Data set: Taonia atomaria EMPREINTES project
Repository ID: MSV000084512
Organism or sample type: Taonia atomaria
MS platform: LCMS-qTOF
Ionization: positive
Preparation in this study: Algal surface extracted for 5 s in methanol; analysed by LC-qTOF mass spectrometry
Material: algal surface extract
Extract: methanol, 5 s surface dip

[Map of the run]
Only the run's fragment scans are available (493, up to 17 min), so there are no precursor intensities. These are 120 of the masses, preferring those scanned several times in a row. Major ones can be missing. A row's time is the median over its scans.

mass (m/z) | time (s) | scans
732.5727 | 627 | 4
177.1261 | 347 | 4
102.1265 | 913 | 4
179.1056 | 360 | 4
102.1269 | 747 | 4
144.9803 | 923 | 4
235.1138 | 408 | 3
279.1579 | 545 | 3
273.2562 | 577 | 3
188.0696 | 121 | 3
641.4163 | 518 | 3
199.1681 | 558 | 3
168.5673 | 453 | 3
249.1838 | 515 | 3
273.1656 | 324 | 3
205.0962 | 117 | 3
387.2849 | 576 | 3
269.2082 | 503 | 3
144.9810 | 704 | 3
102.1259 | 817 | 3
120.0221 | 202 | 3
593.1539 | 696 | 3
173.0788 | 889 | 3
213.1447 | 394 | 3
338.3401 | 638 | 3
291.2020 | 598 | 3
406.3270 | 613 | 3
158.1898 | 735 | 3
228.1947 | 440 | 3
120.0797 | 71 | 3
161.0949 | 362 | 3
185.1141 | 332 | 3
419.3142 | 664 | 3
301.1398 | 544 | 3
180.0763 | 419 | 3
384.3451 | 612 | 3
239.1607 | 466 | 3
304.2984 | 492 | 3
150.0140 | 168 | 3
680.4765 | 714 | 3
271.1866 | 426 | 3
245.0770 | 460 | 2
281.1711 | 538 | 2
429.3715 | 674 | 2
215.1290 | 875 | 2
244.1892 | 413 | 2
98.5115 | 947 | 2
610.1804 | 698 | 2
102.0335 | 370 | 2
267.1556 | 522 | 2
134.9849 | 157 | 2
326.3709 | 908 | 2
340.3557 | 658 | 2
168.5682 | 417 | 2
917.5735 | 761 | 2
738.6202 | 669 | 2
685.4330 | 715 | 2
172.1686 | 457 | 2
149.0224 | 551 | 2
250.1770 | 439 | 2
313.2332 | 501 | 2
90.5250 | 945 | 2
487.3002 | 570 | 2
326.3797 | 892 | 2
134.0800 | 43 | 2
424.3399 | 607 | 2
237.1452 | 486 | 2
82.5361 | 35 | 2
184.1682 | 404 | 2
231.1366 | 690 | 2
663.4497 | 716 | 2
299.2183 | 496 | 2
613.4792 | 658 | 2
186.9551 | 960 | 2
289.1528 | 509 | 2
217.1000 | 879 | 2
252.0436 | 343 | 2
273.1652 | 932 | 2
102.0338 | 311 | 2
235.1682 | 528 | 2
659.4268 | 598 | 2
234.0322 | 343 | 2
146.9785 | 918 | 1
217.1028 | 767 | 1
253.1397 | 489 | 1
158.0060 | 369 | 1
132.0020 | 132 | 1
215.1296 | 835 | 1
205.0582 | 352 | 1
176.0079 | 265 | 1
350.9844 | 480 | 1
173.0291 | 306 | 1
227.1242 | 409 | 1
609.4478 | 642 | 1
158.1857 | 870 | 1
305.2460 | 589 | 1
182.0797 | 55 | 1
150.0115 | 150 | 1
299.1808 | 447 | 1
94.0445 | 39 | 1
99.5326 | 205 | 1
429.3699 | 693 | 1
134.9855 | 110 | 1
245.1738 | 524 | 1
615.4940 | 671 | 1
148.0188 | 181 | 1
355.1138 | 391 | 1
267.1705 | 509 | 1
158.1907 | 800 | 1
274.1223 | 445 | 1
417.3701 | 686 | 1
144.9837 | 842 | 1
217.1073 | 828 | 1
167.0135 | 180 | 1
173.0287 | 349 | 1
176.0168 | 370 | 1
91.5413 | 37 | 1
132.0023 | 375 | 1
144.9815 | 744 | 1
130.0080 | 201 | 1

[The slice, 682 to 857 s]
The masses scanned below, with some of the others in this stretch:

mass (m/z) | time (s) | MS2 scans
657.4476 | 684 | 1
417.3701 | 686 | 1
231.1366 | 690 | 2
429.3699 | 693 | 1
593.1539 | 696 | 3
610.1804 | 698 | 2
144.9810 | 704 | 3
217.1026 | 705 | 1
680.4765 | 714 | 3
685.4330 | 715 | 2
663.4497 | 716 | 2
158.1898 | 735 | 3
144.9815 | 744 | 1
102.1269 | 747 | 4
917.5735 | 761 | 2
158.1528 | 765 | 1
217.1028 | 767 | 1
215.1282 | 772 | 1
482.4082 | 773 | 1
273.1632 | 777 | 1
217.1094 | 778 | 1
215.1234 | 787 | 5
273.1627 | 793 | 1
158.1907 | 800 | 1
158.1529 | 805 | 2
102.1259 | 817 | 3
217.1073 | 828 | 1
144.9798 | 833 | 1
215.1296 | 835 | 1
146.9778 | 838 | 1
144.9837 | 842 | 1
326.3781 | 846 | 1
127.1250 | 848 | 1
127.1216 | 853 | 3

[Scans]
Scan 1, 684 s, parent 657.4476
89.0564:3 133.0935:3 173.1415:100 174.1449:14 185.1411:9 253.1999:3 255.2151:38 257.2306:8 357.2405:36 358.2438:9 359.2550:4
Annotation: Ion formula C43H61O5+; adduct and structure open. This scan alone may not settle the call. Some main peaks are unassigned, so the spectrum may be mixed.

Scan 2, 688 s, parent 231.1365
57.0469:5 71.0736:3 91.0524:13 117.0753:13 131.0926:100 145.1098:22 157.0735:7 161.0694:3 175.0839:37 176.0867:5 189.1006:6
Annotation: Ion formula C15H19O2+; adduct and structure open. This scan alone may not settle the call. Some main peaks are unassigned, so the spectrum may be mixed.

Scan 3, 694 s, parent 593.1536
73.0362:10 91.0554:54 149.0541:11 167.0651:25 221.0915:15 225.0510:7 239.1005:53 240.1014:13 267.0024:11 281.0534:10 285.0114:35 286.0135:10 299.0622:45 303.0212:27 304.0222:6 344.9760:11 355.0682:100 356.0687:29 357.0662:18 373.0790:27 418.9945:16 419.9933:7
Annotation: Likely siloxane background ion.

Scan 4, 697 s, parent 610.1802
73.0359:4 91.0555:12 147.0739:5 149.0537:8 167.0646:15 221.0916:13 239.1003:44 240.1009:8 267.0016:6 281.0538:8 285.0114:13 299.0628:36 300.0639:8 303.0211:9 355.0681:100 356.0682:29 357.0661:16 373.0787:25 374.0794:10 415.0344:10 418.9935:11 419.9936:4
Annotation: Likely siloxane background ion.

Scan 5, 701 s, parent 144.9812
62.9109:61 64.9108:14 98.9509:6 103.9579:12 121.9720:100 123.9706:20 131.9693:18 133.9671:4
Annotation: Likely inorganic or metal-containing ion.

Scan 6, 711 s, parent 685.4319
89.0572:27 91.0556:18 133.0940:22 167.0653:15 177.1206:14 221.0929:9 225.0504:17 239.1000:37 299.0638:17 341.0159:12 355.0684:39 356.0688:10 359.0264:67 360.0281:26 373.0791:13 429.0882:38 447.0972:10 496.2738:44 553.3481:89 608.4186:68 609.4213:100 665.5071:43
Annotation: Ion formula C42H63NaO4P+; adduct and structure open. Another ion of the same compound would help confirm this.

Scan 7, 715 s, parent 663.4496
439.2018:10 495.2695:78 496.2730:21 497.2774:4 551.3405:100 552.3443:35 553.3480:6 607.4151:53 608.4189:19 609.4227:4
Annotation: Best ion formula, uncertain: C42H64O4P+. This scan alone may not settle the call. Some main peaks are unassigned, so the spectrum may be mixed.

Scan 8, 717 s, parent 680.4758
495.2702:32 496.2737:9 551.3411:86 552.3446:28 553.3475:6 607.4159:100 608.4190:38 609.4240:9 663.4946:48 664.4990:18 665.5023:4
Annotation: Best ion formula, uncertain: C42H67NO4P+. This scan alone may not settle the call. Some main peaks are unassigned, so the spectrum may be mixed.

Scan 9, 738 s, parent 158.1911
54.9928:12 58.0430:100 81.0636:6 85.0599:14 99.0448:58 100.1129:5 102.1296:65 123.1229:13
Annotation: Mass differences fit C4H8 to 102.1296.

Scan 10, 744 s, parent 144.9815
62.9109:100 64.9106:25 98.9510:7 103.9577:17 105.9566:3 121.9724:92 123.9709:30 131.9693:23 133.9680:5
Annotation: Likely inorganic or metal-containing ion.

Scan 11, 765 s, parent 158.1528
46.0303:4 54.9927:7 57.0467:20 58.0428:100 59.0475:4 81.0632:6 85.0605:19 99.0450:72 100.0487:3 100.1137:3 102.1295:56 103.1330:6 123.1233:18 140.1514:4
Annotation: Best ion formula, uncertain: C9H20NO+. This scan alone may not settle the call.

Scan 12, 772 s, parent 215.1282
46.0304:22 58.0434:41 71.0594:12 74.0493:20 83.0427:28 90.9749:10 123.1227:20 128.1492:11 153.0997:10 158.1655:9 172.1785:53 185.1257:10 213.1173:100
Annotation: Small ions: 71.0594 C3H7N2+.

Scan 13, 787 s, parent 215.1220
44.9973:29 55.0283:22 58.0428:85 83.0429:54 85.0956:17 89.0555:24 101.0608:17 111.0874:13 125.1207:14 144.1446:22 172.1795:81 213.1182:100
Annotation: Small ions: 55.0283 C2H3N2+.

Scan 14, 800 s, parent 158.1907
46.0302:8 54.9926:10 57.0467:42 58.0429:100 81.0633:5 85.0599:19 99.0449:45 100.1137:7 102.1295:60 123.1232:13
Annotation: Mass differences fit C4H8 to 102.1295.

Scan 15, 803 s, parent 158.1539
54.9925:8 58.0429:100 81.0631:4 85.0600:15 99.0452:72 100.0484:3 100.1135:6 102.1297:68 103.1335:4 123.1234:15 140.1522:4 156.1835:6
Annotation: Best ion formula, uncertain: C9H20NO+. This scan alone may not settle the call.

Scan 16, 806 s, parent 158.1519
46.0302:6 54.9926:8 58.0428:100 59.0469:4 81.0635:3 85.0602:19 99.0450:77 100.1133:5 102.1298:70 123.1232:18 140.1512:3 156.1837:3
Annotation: Ion formula C9H20NO+; adduct and structure open. This scan alone may not settle the call.

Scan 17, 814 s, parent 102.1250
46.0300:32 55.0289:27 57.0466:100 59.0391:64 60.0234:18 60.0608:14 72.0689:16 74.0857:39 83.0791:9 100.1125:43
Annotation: Unknown.

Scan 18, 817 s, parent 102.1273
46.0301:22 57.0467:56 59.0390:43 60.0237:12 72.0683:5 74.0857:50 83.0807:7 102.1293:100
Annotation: Best ion formula, uncertain: C6H16N+. This scan alone may not settle the call. Some main peaks are unassigned, so the spectrum may be mixed.

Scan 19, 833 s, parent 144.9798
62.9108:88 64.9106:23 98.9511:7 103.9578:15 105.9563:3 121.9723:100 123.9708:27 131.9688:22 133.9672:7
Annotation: Likely inorganic or metal-containing ion.

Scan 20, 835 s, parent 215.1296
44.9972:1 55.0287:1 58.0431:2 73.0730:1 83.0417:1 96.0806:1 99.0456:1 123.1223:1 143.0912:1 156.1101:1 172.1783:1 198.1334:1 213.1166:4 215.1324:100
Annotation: Small ions: 96.0806 C6H10N+, 55.0287 C2H3N2+.

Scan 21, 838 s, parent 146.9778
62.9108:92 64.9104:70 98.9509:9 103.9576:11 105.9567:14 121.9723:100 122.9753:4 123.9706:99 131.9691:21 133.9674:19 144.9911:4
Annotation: Likely inorganic or metal-containing ion.

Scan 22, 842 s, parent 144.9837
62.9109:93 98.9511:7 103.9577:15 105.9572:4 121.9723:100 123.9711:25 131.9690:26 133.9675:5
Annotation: Likely inorganic or metal-containing ion.

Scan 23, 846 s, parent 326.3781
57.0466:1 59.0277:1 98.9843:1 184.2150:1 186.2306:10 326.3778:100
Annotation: Best ion formula, uncertain: C22H48N+. This scan alone may not settle the call.

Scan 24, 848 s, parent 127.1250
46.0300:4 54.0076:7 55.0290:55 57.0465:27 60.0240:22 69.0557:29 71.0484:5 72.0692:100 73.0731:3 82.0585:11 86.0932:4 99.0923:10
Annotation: Small ions: 99.0923 C5H11N2+.

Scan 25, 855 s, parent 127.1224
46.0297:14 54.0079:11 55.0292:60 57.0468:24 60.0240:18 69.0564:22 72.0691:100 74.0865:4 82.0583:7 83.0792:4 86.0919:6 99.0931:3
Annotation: Likely formula C7H14N2 ([M+H]+, ion C7H15N2+).
Peaks: 55.0292 = C2H3N2+ (loss of C5H12)

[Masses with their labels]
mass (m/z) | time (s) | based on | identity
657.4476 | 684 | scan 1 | probably C43H61O5+ (the spectrum may be mixed)
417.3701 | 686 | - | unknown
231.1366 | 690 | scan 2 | probably C15H19O2+ (the spectrum may be mixed)
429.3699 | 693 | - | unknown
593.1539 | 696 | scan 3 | probably a siloxane background ion
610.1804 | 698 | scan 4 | probably a siloxane background ion
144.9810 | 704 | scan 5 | probably an inorganic or metal-containing ion
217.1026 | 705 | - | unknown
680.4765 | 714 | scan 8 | tentatively C42H67NO4P+ (the spectrum may be mixed)
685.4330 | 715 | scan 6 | probably C42H63NaO4P+
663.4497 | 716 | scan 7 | tentatively C42H64O4P+ (the spectrum may be mixed)
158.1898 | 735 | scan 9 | unknown
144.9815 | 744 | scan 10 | probably an inorganic or metal-containing ion
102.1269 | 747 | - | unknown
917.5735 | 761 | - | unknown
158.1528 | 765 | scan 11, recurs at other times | tentatively C9H20NO+ (perhaps background, or a peak's tail)
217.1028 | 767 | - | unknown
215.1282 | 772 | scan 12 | unknown
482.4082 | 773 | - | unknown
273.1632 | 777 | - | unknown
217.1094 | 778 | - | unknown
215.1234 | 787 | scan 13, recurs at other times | unknown (perhaps background, or a peak's tail)
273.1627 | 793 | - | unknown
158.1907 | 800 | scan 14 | unknown
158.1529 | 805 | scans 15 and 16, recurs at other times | tentatively C9H20NO+ (perhaps background, or a peak's tail)
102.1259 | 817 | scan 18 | tentatively C6H16N+ (the spectrum may be mixed)
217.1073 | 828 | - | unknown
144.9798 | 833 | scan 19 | probably an inorganic or metal-containing ion
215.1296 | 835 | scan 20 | unknown
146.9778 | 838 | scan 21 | probably an inorganic or metal-containing ion
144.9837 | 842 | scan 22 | probably an inorganic or metal-containing ion
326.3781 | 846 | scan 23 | tentatively C22H48N+
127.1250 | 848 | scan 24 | unknown
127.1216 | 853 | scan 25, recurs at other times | probably C7H14N2 [M+H]+ (perhaps background, or a peak's tail)